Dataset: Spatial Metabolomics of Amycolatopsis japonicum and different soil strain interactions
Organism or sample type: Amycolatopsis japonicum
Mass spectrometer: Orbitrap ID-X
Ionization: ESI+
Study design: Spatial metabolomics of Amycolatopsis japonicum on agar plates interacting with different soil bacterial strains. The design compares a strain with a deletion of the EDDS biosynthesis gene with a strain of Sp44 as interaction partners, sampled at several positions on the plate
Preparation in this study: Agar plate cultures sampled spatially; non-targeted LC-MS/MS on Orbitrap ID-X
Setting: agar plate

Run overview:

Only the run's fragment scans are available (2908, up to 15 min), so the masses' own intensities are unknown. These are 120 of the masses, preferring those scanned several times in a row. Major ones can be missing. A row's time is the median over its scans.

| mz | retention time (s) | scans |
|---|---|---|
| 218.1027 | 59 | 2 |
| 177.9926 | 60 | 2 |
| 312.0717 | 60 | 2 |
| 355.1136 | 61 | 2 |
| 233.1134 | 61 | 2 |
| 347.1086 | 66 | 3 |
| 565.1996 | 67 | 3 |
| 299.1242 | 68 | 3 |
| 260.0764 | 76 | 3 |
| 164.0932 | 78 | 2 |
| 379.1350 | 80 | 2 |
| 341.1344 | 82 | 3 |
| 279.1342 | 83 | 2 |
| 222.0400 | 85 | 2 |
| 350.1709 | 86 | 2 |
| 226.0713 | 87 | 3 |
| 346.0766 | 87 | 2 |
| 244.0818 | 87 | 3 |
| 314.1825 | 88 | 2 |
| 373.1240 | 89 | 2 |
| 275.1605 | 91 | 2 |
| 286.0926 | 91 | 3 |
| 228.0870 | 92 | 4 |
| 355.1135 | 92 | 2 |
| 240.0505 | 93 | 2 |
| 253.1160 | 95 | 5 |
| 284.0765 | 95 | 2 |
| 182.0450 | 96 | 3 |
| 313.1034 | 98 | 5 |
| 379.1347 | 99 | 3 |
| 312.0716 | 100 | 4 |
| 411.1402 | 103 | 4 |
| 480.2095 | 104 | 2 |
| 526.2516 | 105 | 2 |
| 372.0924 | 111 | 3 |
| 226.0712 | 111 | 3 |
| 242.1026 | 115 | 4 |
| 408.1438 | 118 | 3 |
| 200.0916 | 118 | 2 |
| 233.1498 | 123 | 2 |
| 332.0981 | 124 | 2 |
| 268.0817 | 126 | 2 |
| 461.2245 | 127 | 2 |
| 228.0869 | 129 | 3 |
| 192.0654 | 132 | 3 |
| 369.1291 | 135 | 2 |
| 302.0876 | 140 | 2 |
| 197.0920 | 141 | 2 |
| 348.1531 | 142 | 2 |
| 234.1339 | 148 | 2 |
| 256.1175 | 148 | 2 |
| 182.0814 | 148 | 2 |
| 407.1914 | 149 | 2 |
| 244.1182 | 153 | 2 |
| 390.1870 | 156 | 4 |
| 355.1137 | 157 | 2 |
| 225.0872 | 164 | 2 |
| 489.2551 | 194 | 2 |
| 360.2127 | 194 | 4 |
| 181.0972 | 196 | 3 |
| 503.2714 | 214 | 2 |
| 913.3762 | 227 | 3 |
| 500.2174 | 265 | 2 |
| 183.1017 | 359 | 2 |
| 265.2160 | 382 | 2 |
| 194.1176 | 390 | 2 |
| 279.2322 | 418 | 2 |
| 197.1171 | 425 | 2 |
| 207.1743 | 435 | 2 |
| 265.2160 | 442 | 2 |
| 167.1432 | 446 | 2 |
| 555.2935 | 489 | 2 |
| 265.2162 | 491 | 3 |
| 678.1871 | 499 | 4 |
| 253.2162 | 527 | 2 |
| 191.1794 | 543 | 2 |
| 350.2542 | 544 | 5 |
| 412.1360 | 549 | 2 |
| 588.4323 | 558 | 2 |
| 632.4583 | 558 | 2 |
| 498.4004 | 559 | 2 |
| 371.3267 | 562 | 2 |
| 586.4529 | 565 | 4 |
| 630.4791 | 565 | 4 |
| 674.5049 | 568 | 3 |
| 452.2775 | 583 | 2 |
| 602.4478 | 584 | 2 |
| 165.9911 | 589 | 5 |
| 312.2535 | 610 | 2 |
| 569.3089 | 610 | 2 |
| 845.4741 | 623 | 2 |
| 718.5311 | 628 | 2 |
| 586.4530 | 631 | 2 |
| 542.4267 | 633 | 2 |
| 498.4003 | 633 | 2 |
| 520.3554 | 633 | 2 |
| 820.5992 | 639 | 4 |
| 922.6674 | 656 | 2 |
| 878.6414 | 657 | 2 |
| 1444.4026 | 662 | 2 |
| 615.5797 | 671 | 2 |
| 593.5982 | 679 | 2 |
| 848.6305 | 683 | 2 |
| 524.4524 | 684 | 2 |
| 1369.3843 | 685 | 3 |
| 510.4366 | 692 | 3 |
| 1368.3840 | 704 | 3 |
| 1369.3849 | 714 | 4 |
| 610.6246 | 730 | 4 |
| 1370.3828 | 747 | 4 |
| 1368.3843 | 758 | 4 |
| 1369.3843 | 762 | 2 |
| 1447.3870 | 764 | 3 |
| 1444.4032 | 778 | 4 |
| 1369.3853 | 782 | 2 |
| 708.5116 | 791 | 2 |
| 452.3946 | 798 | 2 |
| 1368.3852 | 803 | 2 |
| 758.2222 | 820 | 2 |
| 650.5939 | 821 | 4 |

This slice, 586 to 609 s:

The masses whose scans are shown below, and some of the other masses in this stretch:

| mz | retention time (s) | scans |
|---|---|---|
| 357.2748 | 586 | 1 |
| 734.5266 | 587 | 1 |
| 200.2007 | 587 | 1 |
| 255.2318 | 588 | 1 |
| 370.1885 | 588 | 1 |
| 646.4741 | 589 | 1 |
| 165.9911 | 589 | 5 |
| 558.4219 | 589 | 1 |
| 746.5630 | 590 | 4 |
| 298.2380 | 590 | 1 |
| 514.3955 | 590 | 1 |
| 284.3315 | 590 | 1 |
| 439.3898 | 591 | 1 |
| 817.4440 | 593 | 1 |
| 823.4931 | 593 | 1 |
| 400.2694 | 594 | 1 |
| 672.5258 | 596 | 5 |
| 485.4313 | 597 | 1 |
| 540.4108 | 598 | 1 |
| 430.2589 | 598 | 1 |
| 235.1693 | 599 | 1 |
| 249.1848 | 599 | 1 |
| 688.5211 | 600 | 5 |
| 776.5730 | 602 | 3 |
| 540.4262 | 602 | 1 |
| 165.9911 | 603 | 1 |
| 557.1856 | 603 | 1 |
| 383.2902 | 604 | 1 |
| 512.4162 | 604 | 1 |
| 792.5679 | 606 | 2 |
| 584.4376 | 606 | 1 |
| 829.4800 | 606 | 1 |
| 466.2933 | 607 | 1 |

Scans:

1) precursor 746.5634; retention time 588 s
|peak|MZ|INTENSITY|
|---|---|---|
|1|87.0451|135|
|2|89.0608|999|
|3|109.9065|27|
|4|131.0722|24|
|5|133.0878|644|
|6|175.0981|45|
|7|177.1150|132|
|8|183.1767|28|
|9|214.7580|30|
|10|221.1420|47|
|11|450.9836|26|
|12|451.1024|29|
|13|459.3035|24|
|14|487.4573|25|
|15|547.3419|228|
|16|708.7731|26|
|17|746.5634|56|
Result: Tentative composition C37H80NO13+. A better scan would help confirm this.

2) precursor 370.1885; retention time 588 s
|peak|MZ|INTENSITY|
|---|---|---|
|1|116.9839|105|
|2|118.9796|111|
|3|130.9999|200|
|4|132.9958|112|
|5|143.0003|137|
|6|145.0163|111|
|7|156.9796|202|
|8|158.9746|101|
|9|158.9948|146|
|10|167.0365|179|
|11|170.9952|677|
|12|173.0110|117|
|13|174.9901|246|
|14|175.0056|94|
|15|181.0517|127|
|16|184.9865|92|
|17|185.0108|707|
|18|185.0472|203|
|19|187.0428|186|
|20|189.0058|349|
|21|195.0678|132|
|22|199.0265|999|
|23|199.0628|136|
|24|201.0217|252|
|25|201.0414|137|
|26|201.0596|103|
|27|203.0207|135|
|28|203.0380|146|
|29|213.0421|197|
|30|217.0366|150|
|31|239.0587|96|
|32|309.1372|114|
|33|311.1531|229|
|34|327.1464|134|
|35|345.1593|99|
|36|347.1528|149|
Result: Probably not a sample metabolite as such: calcium adduct ion, CaC15H30N4O4+. Estimated probability 0.69.

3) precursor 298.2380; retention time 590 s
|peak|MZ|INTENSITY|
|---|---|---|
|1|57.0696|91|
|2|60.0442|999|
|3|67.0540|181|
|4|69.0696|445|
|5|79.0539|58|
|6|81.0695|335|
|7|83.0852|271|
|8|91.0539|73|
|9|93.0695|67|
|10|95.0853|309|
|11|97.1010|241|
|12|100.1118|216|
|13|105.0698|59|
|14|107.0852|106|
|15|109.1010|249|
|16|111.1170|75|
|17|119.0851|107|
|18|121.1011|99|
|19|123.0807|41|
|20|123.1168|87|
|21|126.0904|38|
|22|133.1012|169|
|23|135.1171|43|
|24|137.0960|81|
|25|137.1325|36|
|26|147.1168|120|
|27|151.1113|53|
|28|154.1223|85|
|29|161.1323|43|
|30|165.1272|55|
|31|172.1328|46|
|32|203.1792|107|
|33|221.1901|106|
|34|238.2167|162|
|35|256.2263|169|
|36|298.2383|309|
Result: The ion is C17H32NO3+. Estimated probability 1.00.
Peak formulas, by exact mass:
- 298.2383 = C17H32NO3+ (precursor)
- 256.2263 = C15H30NO2+ loss of C2H2O
- 238.2167 = C15H28NO+ loss of C2H4O2
- 221.1901 = C15H25O+ loss of C2H7NO2
- 203.1792 = C15H23+
- 172.1328 = C9H18NO2+ loss of C8H14O
- 165.1272 = C11H17O+ loss of C6H15NO2
- 161.1323 = C12H17+
- 154.1223 = C9H16NO+ loss of C8H16O2
- 151.1113 = C10H15O+ loss of C7H17NO2
- 147.1168 = C11H15+
- 137.0960 = C9H13O+ loss of C8H19NO2
- 135.1171 = C10H15+ loss of C7H17NO3
- 133.1012 = C10H13+
- 123.1168 = C9H15+ loss of C8H17NO3
- 123.0807 = C8H11O+ loss of C9H21NO2
- 121.1011 = C9H13+ loss of C8H19NO3
- 119.0851 = C9H11+
- 111.1170 = C8H15+ loss of C9H17NO3
- 109.1010 = C8H13+ loss of C9H19NO3
- 107.0852 = C8H11+ loss of C9H21NO3
- 105.0698 = C8H9+
- 100.1118 = C6H14N+ loss of C11H18O3
- 97.1010 = C7H13+
- 95.0853 = C7H11+
- 93.0695 = C7H9+
- 91.0539 = C7H7+
- 83.0852 = C6H11+
- 81.0695 = C6H9+
- 79.0539 = C6H7+
- 69.0696 = C5H9+
- 67.0540 = C5H7+
- 60.0442 = C2H6NO+
- 57.0696 = C4H9+

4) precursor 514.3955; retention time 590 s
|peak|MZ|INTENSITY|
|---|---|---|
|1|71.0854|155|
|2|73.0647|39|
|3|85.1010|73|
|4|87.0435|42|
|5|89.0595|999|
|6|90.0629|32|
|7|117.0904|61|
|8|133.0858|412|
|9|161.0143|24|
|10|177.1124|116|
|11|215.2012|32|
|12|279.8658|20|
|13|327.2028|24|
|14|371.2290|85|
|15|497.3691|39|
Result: Likely formula C25H52O9 ([M+NH4]+, ion C25H56NO9+). Estimated probability 0.94. Likely class: Organooxygen compounds.
Chance of each structure for C25H52O9 [M+NH4]+:
- CCCCCCCCCOCCOCCOCCOCCOCCOCCOCCOCCO, p=0.46
- CC(C)CCCCCCOCCOCCOCCOCCOCCOCCOCCOCCO (in silico), p=0.03
- something else, p=0.51
Peak formulas, by exact mass:
- 177.1124 = C8H17O4+
- 133.0858 = C6H13O3+
- 117.0904 = C6H13O2+
- 89.0595 = C4H9O2+
- 87.0435 = C4H7O2+
- 85.1010 = C6H13+
- 71.0854 = C5H11+

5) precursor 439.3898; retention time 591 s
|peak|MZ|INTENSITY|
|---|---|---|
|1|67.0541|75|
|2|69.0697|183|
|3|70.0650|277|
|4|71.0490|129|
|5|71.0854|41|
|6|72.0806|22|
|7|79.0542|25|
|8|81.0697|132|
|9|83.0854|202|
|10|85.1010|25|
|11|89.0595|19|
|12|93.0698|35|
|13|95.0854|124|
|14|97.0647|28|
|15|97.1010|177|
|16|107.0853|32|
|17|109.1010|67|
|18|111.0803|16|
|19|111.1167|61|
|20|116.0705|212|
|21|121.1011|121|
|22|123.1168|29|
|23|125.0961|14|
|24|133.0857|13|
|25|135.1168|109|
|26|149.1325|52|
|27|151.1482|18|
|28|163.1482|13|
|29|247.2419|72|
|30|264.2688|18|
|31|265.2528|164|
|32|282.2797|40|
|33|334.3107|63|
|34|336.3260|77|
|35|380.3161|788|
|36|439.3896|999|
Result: The ion is C26H51N2O3+. Estimated probability 0.99.
Peak formulas, by exact mass:
- 439.3896 = C26H51N2O3+ (precursor)
- 380.3161 = C23H42NO3+ loss of C3H9N
- 336.3260 = C22H42NO+ loss of C4H9NO2
- 334.3107 = C22H40NO+ loss of C4H11NO2
- 282.2797 = C18H36NO+ loss of C8H15NO2
- 265.2528 = C18H33O+ loss of C8H18N2O2
- 247.2419 = C18H31+ loss of C8H20N2O3
- 149.1325 = C11H17+
- 135.1168 = C10H15+
- 121.1011 = C9H13+
- 116.0705 = C5H10NO2+
- 111.1167 = C8H15+
- 109.1010 = C8H13+
- 107.0853 = C8H11+
- 97.1010 = C7H13+
- 95.0854 = C7H11+
- 93.0698 = C7H9+
- 83.0854 = C6H11+
- 81.0697 = C6H9+
- 71.0854 = C5H11+
- 71.0490 = C4H7O+
- 70.0650 = C4H8N+
- 69.0697 = C5H9+
- 67.0541 = C5H7+

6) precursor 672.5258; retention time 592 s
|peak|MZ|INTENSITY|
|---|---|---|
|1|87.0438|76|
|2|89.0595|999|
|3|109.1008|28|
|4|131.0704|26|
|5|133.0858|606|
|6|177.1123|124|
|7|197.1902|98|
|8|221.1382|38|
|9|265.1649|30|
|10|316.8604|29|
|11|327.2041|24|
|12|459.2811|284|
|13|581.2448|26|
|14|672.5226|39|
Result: Likely formula C34H70O11 ([M+NH4]+, ion C34H74NO11+). Estimated probability 0.92. Likely class: Organooxygen compounds.
Chance of each structure for C34H70O11 [M+NH4]+:
- CCCCCCCCCCCCCCOCCOCCOCCOCCOCCOCCOCCOCCOCCOCCO, p=0.28
- CCCCCCCCCCCCC(C)OCCOCCOCCOCCOCCOCCOCCOCCOCCOCCO (in silico), p=0.05
- something else, p=0.67
Peak formulas, by exact mass:
- 672.5226 = C34H74NO11+ (precursor)
- 459.2811 = C20H43O11+
- 197.1902 = C13H25O+
- 177.1123 = C8H17O4+
- 133.0858 = C6H13O3+
- 89.0595 = C4H9O2+
- 87.0438 = C4H7O2+

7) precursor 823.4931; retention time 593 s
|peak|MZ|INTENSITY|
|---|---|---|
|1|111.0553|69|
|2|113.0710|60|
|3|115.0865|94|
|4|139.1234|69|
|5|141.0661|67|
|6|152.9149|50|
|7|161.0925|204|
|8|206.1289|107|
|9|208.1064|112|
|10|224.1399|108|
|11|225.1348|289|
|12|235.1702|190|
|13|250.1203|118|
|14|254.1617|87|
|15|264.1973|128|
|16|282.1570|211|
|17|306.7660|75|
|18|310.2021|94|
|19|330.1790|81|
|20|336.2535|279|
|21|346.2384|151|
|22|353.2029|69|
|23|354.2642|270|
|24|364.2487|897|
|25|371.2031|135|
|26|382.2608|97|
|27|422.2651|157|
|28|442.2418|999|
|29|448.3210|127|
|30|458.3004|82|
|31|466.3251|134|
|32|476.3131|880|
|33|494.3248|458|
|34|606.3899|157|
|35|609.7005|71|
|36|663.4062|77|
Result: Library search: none. No confident formula. Fragments with one fitting formula: 141.0661 C6H9N2O2+, 115.0865 C5H11N2O+, 113.0710 C5H9N2O+, 111.0553 C5H7N2O+.

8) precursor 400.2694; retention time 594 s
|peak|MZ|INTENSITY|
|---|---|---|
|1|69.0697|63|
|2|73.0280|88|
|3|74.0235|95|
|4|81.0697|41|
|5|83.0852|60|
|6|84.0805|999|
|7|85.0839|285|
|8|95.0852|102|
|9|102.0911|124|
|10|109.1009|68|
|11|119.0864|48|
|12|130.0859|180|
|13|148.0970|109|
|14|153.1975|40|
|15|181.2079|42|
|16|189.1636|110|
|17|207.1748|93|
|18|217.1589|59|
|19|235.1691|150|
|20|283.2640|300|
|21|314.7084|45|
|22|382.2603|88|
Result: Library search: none. Tentative formulas, best first: C21H38NO6+ 0.85. If right, neutral C21H37NO6, [M+H]+. If C21H38NO6+: assigned product ions: 235.1691 C15H23O2+, 217.1589 C15H21O+, 207.1748 C14H23O+, 189.1636 C14H21+, 148.0970 C6H14NO3+, 130.0859 C6H12NO2+, 109.1009 C8H13+, 102.0911 C5H12NO+, 95.0852 C7H11+, 84.0805 C5H10N+, 83.0852 C6H11+, 81.0697 C6H9+, 74.0235 C2H4NO2+, 73.0280 C3H5O2+, 69.0697 C5H9+.

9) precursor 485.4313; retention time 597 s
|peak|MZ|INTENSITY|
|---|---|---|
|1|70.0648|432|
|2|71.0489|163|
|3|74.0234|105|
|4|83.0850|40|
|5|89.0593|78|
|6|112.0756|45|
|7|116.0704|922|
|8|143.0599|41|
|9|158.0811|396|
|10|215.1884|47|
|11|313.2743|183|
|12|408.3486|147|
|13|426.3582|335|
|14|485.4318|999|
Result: Formula only (level 4): ion C28H57N2O4+; adduct uncertain.
Peak formulas, by exact mass:
- 485.4318 = C28H57N2O4+ (precursor)
- 426.3582 = C25H48NO4+ loss of C3H9N
- 313.2743 = C19H37O3+ loss of C9H20N2O
- 158.0811 = C7H12NO3+
- 116.0704 = C5H10NO2+
- 112.0756 = C6H10NO+
- 83.0850 = C6H11+
- 74.0234 = C2H4NO2+
- 71.0489 = C4H7O+
- 70.0648 = C4H8N+

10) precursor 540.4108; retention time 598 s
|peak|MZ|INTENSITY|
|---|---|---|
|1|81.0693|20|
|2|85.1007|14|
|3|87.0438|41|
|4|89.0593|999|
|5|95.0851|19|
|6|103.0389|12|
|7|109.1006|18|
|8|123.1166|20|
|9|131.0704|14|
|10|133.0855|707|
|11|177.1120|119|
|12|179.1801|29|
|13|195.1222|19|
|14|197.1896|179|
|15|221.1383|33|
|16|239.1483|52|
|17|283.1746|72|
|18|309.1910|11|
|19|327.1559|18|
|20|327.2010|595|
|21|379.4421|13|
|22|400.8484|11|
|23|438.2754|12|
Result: Likely formula C27H54O9 ([M+NH4]+, ion C27H58NO9+). Estimated probability 0.96.
Chance of each structure for C27H54O9 [M+NH4]+:
- CCCCCCCCCCCCCOCCOCCOCCOCCOCCOCCOCC(=O)O, p=0.27
- CCCCCCCCCCCCCOC(=O)COCCOCCOCCOCCOCCOCCO (in silico), p=0.03
- something else, p=0.70
Peak formulas, by exact mass:
- 327.2010 = C14H31O8+
- 283.1746 = C12H27O7+
- 239.1483 = C10H23O6+
- 197.1896 = C13H25O+
- 177.1120 = C8H17O4+
- 133.0855 = C6H13O3+
- 89.0593 = C4H9O2+
- 87.0438 = C4H7O2+

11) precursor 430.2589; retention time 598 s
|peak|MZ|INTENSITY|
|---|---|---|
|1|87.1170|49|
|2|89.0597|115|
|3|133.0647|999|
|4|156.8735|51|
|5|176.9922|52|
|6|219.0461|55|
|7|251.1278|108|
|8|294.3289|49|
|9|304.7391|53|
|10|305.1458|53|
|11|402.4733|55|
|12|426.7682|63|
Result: Tentative composition C25H36NO5+. A better scan would help confirm this. Estimated probability 0.72.
Peak formulas, by exact mass:
- 251.1278 = C14H19O4+ loss of C11H17NO
- 133.0647 = C9H9O+
- 87.1170 = C6H15+

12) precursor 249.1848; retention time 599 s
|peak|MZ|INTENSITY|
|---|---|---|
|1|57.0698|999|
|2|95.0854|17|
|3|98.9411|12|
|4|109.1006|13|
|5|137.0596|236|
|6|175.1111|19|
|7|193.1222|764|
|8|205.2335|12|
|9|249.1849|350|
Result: The ion is C16H25O2+. Estimated probability 1.00.
Peak formulas, by exact mass:
- 249.1849 = C16H25O2+ (precursor)
- 193.1222 = C12H17O2+ loss of C4H8
- 137.0596 = C8H9O2+ loss of C8H16
- 57.0698 = C4H9+ loss of C12H16O2

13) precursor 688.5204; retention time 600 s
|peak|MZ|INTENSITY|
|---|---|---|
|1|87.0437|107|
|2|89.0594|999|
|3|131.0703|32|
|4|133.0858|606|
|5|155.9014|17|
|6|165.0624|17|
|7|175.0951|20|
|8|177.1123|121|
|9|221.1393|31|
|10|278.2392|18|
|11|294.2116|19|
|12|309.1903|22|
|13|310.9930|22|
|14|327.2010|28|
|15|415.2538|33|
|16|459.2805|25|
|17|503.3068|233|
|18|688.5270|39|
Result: Likely formula C34H70O12 ([M+NH4]+, ion C34H74NO12+). Estimated probability 0.89.
Chance of each structure for C34H70O12 [M+NH4]+:
- CCCCCCCCCCCCOCCOCCOCCOCCOCCOCCOCCOCCOCCOCCOCCO, p=0.36
- CCCCCCCCCCC(C)OCCOCCOCCOCCOCCOCCOCCOCCOCCOCCOCCO (in silico), p=0.04
- something else, p=0.60
Peak formulas, by exact mass:
- 688.5270 = C34H74NO12+ (precursor)
- 503.3068 = C22H47O12+ loss of C12H27N
- 177.1123 = C8H17O4+
- 133.0858 = C6H13O3+
- 89.0594 = C4H9O2+
- 87.0437 = C4H7O2+

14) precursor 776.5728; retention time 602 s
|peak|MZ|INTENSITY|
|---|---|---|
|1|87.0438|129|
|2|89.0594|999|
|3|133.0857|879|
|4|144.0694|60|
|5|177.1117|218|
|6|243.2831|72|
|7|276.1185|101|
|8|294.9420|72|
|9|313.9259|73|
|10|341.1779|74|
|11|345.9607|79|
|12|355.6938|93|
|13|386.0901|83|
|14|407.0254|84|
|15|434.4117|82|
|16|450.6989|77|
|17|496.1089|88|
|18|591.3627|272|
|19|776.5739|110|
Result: Tentative composition C38H82NO14+. This spectrum alone may not be enough to confirm it. Estimated probability 0.71.
Chance of each structure for C38H78O14 [M+NH4]+:
- CCCCCCCCCCCCOCCOCCOCCOCCOCCOCCOCCOCCOCCOCCOCCOCCOCCO, p=0.23
- something else, p=0.77
Peak formulas, by exact mass:
- 776.5739 = C38H82NO14+ (precursor)
- 177.1117 = C8H17O4+
- 133.0857 = C6H13O3+
- 89.0594 = C4H9O2+
- 87.0438 = C4H7O2+

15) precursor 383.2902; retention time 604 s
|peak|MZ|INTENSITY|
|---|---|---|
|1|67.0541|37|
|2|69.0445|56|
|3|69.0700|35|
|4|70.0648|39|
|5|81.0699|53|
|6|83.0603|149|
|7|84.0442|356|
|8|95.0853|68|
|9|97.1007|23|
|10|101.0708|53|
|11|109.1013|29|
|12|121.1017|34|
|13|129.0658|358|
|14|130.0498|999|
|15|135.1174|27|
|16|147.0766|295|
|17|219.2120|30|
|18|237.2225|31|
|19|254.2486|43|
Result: Lipid FA 16:1 amide of glutamine (C21H38N2O4, [M+H]+), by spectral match. The chain is known only by its carbons and double bonds.
Peak formulas, by exact mass:
- 147.0766 = C5H11N2O3+
- 135.1174 = C10H15+
- 130.0498 = C5H8NO3+
- 129.0658 = C5H9N2O2+
- 121.1017 = C9H13+
- 109.1013 = C8H13+
- 101.0708 = C4H9N2O+
- 97.1007 = C7H13+
- 95.0853 = C7H11+
- 84.0442 = C4H6NO+
- 83.0603 = C4H7N2+
- 81.0699 = C6H9+

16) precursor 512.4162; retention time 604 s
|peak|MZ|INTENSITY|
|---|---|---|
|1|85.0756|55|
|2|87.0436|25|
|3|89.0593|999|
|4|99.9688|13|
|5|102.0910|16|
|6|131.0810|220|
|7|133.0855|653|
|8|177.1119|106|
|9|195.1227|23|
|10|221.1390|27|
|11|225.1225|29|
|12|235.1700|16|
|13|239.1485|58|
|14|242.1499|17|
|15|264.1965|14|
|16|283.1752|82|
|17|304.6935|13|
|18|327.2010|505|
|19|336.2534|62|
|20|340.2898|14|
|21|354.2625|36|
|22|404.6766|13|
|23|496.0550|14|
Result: Likely formula C26H54O8 ([M+NH4]+, ion C26H58NO8+). Estimated probability 0.94. Likely class: Organooxygen compounds.
Peak formulas, by exact mass:
- 327.2010 = C14H31O8+ loss of C12H27N
- 283.1752 = C12H27O7+
- 239.1485 = C10H23O6+
- 177.1119 = C8H17O4+
- 133.0855 = C6H13O3+
- 89.0593 = C4H9O2+

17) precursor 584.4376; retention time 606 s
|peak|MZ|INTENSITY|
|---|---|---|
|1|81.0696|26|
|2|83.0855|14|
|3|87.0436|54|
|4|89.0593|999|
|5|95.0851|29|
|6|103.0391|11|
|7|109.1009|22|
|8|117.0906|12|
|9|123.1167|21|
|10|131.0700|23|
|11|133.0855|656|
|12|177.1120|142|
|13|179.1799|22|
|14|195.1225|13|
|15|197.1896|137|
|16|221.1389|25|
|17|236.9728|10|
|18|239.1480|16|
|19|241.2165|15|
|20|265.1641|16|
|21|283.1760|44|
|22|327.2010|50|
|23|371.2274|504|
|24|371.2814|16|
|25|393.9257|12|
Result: Likely formula C29H58O10 ([M+NH4]+, ion C29H62NO10+). Estimated probability 0.99.
Chance of each structure for C29H58O10 [M+NH4]+:
- CCCCCCCCCCCCC(=O)OCCOCCOCCOCCOCCOCCOCCOCCO (in silico), p=0.11
- something else, p=0.89
Peak formulas, by exact mass:
- 371.2274 = C16H35O9+
- 327.2010 = C14H31O8+
- 197.1896 = C13H25O+
- 177.1120 = C8H17O4+
- 133.0855 = C6H13O3+
- 89.0593 = C4H9O2+
- 87.0436 = C4H7O2+

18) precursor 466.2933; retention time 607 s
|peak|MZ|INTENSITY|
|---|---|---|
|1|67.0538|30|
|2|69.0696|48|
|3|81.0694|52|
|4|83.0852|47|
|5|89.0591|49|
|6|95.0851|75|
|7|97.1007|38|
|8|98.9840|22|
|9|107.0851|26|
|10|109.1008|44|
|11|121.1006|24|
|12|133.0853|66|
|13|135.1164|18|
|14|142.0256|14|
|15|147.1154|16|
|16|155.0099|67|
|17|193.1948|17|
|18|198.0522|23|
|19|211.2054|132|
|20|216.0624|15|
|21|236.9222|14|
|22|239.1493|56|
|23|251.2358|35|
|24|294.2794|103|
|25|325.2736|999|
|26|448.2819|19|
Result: Level 3: LPE 17:1 | C22H44NO7P | [M+H]+. The chain is known only by its carbons and double bonds.
Peak formulas, by exact mass:
- 325.2736 = C20H37O3+ loss of C2H8NO4P
- 294.2794 = C19H36NO+ loss of C3H9O6P
- 211.2054 = C14H27O+
- 155.0099 = C3H8O5P+
- 133.0853 = C6H13O3+
- 109.1008 = C8H13+
- 95.0851 = C7H11+
- 89.0591 = C4H9O2+
- 83.0852 = C6H11+
- 81.0694 = C6H9+
- 69.0696 = C5H9+

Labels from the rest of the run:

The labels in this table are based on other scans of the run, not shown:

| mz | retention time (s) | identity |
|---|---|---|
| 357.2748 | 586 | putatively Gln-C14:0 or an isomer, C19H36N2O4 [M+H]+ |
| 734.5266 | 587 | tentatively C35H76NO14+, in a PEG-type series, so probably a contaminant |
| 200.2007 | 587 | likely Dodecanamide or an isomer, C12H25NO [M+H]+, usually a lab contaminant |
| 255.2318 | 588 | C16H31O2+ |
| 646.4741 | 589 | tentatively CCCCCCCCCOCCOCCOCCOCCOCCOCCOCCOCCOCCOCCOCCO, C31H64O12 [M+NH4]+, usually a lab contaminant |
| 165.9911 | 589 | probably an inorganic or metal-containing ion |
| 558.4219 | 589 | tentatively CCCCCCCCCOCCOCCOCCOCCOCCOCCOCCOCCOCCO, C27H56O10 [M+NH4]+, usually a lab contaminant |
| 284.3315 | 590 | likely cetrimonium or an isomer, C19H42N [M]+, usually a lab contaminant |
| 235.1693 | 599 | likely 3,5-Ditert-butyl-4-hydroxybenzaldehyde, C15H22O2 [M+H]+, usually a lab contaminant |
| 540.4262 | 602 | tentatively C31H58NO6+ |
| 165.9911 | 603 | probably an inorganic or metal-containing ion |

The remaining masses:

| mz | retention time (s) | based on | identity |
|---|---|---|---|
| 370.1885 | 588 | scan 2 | probably a calcium adduct ion |
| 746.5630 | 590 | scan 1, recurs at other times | tentatively C37H80NO13+ (perhaps background, or a peak's tail) |
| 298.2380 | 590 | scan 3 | C17H32NO3+ |
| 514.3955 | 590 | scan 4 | probably C25H52O9 [M+NH4]+, in a PEG-type series, so probably a contaminant |
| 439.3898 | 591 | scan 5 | C26H51N2O3+ |
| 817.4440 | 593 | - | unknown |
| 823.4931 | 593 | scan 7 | unknown |
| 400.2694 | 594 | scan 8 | unknown |
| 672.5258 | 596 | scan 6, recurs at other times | probably C34H70O11 [M+NH4]+ (perhaps background, or a peak's tail) |
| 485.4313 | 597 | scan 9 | C28H57N2O4+ |
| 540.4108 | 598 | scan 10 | probably C27H54O9 [M+NH4]+ |
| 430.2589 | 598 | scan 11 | tentatively C25H36NO5+ |
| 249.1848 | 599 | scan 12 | C16H25O2+ |
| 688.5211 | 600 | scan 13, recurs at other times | probably C34H70O12 [M+NH4]+ (perhaps background, or a peak's tail) |
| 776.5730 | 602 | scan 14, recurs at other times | tentatively C38H82NO14+ (perhaps background, or a peak's tail) |
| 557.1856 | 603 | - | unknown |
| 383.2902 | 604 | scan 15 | putatively FA 16:1 amide of glutamine, C21H38N2O4 [M+H]+ |
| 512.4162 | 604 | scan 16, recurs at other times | probably C26H54O8 [M+NH4]+ (perhaps background, or a peak's tail) |
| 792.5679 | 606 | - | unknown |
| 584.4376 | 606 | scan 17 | probably C29H58O10 [M+NH4]+ |
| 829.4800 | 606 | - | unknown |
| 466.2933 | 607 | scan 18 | LPE 17:1, C22H44NO7P [M+H]+ |